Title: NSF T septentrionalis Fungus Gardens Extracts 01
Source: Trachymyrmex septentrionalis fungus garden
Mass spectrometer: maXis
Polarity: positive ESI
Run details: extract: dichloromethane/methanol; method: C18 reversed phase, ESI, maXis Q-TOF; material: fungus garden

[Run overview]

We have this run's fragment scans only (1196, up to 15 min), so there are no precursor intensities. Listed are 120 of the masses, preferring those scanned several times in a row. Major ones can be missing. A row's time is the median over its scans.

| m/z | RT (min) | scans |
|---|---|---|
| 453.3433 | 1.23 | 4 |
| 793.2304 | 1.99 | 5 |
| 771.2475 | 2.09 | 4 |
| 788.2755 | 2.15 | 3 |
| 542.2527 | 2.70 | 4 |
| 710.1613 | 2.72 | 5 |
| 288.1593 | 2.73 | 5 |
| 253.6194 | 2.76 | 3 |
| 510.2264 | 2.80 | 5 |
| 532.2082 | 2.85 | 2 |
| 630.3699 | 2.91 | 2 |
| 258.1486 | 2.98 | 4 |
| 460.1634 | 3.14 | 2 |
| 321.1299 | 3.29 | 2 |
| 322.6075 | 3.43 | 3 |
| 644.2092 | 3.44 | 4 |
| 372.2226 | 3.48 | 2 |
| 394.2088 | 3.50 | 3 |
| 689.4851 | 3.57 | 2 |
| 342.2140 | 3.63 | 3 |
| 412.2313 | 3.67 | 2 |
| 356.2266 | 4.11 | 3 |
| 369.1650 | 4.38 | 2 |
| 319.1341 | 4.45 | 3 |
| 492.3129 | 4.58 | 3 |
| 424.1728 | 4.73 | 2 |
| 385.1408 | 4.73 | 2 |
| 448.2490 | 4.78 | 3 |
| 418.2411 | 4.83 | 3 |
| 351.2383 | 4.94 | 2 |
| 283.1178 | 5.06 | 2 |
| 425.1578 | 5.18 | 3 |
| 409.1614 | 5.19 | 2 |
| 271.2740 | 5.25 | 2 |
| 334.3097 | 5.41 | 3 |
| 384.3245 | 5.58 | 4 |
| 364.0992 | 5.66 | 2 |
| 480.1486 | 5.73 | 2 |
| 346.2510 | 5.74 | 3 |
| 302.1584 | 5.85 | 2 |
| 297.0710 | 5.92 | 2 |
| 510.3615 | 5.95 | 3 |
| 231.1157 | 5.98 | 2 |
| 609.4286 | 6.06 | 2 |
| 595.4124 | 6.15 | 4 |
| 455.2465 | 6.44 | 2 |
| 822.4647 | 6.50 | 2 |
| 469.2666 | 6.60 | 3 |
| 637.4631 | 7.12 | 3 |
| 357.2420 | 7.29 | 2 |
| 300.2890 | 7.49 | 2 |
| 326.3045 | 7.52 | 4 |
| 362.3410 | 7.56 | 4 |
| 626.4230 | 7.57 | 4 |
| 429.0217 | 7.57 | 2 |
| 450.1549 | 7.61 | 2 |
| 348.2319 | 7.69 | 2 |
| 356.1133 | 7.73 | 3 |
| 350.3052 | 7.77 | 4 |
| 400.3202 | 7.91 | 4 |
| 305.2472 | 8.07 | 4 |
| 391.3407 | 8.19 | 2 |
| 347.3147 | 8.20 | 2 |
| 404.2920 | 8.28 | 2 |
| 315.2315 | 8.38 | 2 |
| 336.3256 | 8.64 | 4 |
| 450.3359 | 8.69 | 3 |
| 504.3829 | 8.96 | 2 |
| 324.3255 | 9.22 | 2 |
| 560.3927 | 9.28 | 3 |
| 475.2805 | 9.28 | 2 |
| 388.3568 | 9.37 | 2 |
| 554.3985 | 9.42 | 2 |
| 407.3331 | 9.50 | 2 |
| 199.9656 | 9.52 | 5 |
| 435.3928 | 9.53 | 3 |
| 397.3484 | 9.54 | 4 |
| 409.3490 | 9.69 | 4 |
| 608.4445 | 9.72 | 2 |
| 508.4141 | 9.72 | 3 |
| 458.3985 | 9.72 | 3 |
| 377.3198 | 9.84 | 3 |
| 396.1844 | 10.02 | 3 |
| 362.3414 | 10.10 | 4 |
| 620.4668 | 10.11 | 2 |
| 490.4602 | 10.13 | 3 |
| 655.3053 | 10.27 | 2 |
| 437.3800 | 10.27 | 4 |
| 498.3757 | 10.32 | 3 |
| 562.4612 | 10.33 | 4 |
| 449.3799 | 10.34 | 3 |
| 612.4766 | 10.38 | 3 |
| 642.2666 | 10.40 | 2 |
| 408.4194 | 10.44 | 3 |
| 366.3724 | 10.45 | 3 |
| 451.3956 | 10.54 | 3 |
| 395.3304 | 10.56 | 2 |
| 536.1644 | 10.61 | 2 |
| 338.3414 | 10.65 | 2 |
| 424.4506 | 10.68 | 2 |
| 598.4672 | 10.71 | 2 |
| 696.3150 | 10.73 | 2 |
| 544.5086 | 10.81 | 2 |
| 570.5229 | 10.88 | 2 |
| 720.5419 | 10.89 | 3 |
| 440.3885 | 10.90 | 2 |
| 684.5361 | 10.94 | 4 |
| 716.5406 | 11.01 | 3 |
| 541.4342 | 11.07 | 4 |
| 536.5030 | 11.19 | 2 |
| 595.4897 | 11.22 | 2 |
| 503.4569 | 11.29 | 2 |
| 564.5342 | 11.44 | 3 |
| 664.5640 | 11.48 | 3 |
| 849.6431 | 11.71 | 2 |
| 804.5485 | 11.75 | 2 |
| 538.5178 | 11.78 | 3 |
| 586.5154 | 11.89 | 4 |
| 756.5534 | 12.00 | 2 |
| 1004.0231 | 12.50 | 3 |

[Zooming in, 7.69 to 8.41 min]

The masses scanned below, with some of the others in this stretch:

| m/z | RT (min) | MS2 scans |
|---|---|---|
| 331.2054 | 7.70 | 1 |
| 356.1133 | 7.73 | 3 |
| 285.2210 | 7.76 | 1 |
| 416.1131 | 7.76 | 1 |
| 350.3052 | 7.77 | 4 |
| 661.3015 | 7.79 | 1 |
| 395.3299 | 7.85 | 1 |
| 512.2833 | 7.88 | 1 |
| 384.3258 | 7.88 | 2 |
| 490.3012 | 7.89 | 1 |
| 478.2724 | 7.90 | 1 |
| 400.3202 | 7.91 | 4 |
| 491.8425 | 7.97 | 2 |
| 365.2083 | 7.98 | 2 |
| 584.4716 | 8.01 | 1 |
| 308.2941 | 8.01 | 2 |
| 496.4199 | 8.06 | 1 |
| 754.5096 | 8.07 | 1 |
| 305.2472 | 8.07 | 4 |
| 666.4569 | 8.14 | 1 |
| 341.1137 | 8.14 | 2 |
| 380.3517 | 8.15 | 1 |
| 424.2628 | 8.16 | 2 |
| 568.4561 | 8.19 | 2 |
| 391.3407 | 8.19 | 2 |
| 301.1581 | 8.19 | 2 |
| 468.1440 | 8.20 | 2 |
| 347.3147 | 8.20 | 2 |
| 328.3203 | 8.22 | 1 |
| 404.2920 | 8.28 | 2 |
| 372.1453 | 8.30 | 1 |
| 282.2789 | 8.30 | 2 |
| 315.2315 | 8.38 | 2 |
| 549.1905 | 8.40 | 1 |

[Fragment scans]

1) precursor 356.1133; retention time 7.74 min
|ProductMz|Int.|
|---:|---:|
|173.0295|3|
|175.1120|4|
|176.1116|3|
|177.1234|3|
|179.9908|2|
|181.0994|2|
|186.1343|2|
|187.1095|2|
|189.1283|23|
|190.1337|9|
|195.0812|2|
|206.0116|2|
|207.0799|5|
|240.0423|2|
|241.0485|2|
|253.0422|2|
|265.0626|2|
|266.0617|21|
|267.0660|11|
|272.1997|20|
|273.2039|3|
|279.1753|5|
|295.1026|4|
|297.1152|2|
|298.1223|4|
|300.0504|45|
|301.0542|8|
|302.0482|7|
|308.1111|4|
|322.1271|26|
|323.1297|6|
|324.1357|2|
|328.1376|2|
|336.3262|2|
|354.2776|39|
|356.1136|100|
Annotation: Best ion formula, uncertain: C20H22NOS2+. A better scan would help confirm this.

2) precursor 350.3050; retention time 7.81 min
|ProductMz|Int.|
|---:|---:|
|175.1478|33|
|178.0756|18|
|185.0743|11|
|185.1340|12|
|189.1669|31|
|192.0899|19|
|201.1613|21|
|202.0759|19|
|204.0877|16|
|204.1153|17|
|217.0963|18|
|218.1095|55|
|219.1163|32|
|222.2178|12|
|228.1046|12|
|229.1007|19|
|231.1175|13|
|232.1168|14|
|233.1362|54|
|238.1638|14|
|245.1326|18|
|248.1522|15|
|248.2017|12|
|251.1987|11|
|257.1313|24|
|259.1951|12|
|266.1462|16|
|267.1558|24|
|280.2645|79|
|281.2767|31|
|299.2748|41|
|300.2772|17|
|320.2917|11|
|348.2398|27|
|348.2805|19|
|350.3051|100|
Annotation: The ion is C22H40NO2+.

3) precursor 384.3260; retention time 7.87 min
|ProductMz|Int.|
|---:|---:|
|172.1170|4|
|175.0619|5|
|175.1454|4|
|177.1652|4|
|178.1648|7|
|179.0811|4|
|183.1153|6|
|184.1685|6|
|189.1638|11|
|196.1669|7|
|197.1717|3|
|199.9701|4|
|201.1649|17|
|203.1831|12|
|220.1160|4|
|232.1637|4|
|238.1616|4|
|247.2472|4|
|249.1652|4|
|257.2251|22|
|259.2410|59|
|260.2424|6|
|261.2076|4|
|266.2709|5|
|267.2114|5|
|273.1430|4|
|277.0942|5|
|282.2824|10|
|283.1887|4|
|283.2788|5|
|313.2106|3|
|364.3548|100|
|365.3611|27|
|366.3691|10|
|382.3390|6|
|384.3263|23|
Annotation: Best ion formula, uncertain: C26H42NO+.

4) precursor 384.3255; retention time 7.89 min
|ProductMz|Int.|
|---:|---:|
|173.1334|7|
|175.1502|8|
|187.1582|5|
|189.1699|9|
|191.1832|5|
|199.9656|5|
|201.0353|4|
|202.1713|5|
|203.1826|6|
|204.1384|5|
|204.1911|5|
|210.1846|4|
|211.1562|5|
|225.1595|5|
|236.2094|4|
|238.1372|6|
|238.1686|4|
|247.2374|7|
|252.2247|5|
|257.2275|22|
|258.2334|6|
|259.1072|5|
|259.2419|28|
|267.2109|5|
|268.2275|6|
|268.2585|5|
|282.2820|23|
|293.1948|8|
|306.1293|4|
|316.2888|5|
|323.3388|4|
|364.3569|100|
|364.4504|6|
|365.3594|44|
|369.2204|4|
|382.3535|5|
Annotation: Best ion formula, uncertain: C26H42NO+. Some main peaks are unassigned, so the spectrum may be mixed.

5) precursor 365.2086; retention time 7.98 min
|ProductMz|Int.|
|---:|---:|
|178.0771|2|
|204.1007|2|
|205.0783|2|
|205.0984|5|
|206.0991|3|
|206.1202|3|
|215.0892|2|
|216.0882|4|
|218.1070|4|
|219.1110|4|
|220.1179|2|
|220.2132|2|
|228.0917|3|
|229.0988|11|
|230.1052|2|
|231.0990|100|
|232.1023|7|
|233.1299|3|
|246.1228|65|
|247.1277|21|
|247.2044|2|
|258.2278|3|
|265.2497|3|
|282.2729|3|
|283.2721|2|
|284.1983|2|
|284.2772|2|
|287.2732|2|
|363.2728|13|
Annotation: Best ion formula, uncertain: C22H30NaO3+. Another ion of the same compound would help confirm this.
Assigned peaks: m/z 231.0990 C12H16NaO3+ loss of C10H14 | m/z 246.1228 C13H19NaO3+•

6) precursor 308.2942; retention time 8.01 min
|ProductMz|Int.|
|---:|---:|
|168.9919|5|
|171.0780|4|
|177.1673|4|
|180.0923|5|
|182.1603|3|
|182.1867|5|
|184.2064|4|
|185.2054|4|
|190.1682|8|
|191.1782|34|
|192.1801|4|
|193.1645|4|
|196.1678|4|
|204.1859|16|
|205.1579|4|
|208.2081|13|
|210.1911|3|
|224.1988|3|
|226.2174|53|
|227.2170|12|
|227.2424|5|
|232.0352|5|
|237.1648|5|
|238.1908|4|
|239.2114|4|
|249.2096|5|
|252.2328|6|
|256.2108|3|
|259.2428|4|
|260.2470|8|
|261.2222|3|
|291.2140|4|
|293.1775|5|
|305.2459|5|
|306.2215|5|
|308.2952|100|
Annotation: Best ion formula, uncertain: C20H38NO+.

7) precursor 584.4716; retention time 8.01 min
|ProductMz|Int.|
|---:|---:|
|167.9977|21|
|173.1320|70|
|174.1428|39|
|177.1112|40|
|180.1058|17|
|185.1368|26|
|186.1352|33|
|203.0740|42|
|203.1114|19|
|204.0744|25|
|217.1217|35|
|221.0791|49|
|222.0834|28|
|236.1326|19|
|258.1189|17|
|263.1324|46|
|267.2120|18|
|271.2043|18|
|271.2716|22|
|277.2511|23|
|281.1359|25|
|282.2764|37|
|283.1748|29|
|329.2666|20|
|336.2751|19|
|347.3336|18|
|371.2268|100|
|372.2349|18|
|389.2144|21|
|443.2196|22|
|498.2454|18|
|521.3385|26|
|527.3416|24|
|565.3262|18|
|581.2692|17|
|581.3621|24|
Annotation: Best ion formula, uncertain: C30H66NO9+. A better scan would help confirm this.

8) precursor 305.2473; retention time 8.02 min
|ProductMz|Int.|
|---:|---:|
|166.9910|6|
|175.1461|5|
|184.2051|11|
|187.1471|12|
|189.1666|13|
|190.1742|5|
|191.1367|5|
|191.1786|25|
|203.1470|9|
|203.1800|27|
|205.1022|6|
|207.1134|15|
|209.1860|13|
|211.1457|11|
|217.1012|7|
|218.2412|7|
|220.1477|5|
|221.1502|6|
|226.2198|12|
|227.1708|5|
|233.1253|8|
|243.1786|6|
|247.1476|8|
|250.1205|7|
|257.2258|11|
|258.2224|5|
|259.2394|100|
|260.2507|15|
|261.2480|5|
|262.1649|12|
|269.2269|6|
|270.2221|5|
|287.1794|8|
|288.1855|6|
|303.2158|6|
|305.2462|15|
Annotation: Ion C20H33O2+, likely [M+H]+ of C20H32O2; structure open.

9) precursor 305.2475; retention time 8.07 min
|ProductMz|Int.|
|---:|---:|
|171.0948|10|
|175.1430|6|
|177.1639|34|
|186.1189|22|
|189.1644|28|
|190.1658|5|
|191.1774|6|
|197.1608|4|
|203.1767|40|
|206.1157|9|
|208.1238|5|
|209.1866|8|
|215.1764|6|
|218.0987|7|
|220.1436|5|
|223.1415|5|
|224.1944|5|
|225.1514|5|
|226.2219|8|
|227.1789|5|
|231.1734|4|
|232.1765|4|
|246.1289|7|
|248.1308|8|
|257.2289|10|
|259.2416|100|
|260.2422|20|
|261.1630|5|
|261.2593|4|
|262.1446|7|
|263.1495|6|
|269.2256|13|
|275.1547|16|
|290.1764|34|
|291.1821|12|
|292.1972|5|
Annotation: Ion C20H33O2+, likely [M+H]+ of C20H32O2; structure open.
Assigned peaks: m/z 177.1639 C13H21+ loss of C7H12O2 | m/z 189.1644 C14H21+ loss of C6H12O2 | m/z 227.1789 C17H23+ | m/z 231.1734 C16H23O+ loss of C4H10O | m/z 259.2416 C19H31+ loss of CH2O2 | m/z 269.2256 C20H29+ loss of 2 H2O
Possible structures for C20H32O2 [M+H]+ (probability): 8(14)-Abietenic acid, CC(C)C1C=C2CCC3C(C)(C(=O)O)CCCC3(C)C2CC1, p=0.10 | 8-Abietenic acid, CC(C)C1CCC2=C(CCC3C(C)(C(=O)O)CCCC23C)C1, p=0.05 | CC(C)=CCCC(C)C1CCC(C)=CCC=C(C)C1C(=O)O, p=0.05 | other, p=0.80

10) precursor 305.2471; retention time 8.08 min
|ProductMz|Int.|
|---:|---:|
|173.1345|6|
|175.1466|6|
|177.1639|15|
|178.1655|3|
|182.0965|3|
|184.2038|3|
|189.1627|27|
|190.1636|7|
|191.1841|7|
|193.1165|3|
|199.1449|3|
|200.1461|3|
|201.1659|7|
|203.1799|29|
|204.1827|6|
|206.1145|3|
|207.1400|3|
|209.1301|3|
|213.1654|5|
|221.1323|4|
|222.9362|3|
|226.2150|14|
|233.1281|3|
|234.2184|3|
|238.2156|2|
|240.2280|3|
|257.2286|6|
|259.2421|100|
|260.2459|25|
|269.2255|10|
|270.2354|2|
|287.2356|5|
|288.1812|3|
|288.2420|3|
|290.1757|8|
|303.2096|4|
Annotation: Ion C20H33O2+, likely [M+H]+ of C20H32O2; structure open. A better scan would help confirm this.
Assigned peaks: m/z 177.1639 C13H21+ loss of C7H12O2 | m/z 189.1627 C14H21+ loss of C6H12O2 | m/z 203.1799 C15H23+ loss of C5H10O2 | m/z 259.2421 C19H31+ loss of CH2O2 | m/z 269.2255 C20H29+ loss of 2 H2O | m/z 287.2356 C20H31O+ loss of H2O
Possible structures for C20H32O2 [M+H]+ (probability): 8(14)-Abietenic acid, CC(C)C1C=C2CCC3C(C)(C(=O)O)CCCC3(C)C2CC1, p=0.09 | 8-Abietenic acid, CC(C)C1CCC2=C(CCC3C(C)(C(=O)O)CCCC23C)C1, p=0.05 | CC(C)=CCCC(C)C1CCC(C)=CCC=C(C)C1C(=O)O, p=0.04 | other, p=0.82

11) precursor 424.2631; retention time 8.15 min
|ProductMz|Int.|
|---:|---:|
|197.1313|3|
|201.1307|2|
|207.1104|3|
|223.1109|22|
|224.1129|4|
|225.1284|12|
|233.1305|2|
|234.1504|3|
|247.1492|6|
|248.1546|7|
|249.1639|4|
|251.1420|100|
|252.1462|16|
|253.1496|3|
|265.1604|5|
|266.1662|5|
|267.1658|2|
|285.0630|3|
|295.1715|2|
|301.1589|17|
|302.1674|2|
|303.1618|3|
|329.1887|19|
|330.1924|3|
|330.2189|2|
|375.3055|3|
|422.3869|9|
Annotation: Ion C30H34NO+, likely [M+NH4]+ of C30H30O; structure open.
Assigned peaks: m/z 223.1109 C16H15O+ | m/z 249.1639 C19H21+ loss of C11H13NO | m/z 251.1420 C18H19O+ loss of C12H15N | m/z 301.1589 C22H21O+ loss of C8H13N | m/z 329.1887 C24H25O+ loss of C6H9N
Possible structures for C30H30O [M+NH4]+ (probability): 2,4,6-tris(1-phenylethyl)phenol, CC(c1ccccc1)c1cc(C(C)c2ccccc2)c(O)c(C(C)c2ccccc2)c1, p=0.29 | 2,3,6-tris(1-phenylethyl)phenol, CC(c1ccccc1)c1ccc(C(C)c2ccccc2)c(C(C)c2ccccc2)c1O, p=0.08 | 2,4,5-tris(1-phenylethyl)phenol, CC(c1ccccc1)c1cc(C(C)c2ccccc2)c(C(C)c2ccccc2)cc1O, p=0.07 | other, p=0.56

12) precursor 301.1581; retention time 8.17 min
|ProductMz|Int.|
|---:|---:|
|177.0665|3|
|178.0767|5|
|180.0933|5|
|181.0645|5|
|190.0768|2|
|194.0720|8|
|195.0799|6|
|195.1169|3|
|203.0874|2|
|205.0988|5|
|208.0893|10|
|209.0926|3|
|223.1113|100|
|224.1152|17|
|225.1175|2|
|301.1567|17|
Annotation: Ion C22H21O+, likely [M+H]+ of C22H20O; structure open.
Assigned peaks: m/z 181.0645 C13H9O+ loss of C9H12 | m/z 195.0799 C14H11O+ loss of C8H10 | m/z 223.1113 C16H15O+ loss of C6H6 | m/z 301.1567 C22H21O+ (precursor)

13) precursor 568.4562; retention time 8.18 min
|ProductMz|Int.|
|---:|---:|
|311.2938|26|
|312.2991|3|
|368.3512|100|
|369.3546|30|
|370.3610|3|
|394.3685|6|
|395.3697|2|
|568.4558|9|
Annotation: Ion C33H62NO6+, likely [M+H]+ of C33H61NO6; structure open.
Assigned peaks: m/z 311.2938 C20H39O2+ | m/z 368.3512 C23H46NO2+ | m/z 394.3685 C25H48NO2+ loss of C8H14O4 | m/z 568.4558 C33H62NO6+ (precursor)
Possible structures for C33H61NO6 [M+H]+ (probability): CCCCCCCCCCCCCCCCCC(=O)OCCN1C(C)(C)CC(OC(=O)CCC(=O)O)CC1(C)C (in silico), p=0.21 | other, p=0.79

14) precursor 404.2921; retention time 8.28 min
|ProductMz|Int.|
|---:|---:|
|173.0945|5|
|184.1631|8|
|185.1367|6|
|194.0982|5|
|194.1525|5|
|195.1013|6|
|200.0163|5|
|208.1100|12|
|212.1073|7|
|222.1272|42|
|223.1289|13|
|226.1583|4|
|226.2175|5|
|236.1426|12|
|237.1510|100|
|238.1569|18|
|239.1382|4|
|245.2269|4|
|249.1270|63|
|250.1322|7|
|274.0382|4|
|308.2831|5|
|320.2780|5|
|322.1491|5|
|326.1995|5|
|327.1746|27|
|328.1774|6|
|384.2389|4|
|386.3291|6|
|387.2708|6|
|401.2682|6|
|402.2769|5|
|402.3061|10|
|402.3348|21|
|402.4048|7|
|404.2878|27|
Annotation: Best ion formula, uncertain: C26H39NNaO+. Another ion of the same compound would help confirm this.
Assigned peaks: m/z 173.0945 C10H14NaO+ | m/z 208.1100 C13H15NNa+ loss of C13H24O | m/z 212.1073 C14H14NO+ loss of C12H25Na | m/z 222.1272 C16H16N+ | m/z 226.1583 C16H20N+ loss of C10H19NaO | m/z 236.1426 C17H18N+ | m/z 237.1510 C17H19N+• | m/z 245.2269 C18H29+ loss of C8H10NNaO | m/z 404.2878 C26H39NNaO+ (precursor)

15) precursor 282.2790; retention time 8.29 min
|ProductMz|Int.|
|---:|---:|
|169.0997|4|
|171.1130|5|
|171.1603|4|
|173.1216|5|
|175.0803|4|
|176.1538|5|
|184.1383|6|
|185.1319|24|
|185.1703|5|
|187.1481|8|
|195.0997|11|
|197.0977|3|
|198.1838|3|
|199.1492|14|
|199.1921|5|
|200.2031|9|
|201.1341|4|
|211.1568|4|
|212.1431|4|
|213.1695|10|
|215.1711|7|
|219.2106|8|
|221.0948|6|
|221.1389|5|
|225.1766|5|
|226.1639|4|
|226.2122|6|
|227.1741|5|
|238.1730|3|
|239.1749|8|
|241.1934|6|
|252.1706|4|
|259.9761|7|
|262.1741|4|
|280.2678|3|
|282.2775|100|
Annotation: Best ion formula, uncertain: C18H36NO+.

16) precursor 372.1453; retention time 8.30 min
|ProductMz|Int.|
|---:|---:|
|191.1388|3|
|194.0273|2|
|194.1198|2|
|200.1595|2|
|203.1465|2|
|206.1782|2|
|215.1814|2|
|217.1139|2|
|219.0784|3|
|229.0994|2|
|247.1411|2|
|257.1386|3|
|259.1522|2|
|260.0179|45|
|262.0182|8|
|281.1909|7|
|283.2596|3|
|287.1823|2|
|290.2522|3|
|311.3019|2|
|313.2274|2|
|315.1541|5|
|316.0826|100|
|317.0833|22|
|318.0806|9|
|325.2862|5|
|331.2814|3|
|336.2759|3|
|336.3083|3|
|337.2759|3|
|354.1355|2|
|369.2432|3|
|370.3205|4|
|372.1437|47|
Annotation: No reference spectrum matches. Formula candidates: C20H22NO6+, score 0.18. Mass differences fit C4H8 to 316.0826.

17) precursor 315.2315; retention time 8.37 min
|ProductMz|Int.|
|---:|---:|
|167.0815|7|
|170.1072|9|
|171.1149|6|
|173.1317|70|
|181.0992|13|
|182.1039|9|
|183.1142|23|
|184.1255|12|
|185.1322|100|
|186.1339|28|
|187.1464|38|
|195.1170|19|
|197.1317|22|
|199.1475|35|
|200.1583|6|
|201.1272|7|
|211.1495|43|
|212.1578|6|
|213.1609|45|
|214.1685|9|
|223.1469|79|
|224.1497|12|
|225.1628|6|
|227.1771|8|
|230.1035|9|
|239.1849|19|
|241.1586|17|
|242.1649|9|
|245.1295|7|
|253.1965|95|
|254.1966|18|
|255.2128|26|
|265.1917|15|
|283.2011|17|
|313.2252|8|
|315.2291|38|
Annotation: The ion is C21H31O2+. A better scan would help confirm this.

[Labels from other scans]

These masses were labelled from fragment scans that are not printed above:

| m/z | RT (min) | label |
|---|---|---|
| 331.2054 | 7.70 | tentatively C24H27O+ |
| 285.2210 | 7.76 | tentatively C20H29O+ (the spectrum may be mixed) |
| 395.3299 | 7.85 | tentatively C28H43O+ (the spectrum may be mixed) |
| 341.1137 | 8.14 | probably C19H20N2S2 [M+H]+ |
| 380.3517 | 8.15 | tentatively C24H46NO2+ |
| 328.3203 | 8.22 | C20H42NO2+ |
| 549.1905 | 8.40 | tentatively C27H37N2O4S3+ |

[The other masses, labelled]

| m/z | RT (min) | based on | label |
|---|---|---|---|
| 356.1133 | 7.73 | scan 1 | tentatively C20H22NOS2+ |
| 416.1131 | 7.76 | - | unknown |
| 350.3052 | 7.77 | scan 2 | probably C22H40NO2+ |
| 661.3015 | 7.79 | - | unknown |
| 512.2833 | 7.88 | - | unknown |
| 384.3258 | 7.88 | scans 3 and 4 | tentatively C26H42NO+ |
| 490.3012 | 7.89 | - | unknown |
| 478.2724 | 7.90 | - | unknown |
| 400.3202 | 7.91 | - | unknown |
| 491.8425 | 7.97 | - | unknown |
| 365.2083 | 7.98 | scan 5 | tentatively C22H30NaO3+ |
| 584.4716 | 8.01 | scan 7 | tentatively C30H66NO9+ |
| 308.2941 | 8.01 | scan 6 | tentatively C20H38NO+ |
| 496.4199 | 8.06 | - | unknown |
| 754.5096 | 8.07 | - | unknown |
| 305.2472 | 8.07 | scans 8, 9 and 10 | probably C20H32O2 [M+H]+ |
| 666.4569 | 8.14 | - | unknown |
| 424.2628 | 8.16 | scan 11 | probably C30H30O [M+NH4]+ |
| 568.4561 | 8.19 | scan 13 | probably C33H61NO6 [M+H]+ |
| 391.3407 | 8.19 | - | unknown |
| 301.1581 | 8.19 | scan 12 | probably C22H20O [M+H]+ |
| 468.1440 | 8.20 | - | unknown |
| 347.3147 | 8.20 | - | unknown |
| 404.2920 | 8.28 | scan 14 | tentatively C26H39NNaO+ |
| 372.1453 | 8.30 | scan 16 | unknown |
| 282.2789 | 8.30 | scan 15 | tentatively C18H36NO+ |
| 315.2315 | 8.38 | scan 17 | probably C21H31O2+ |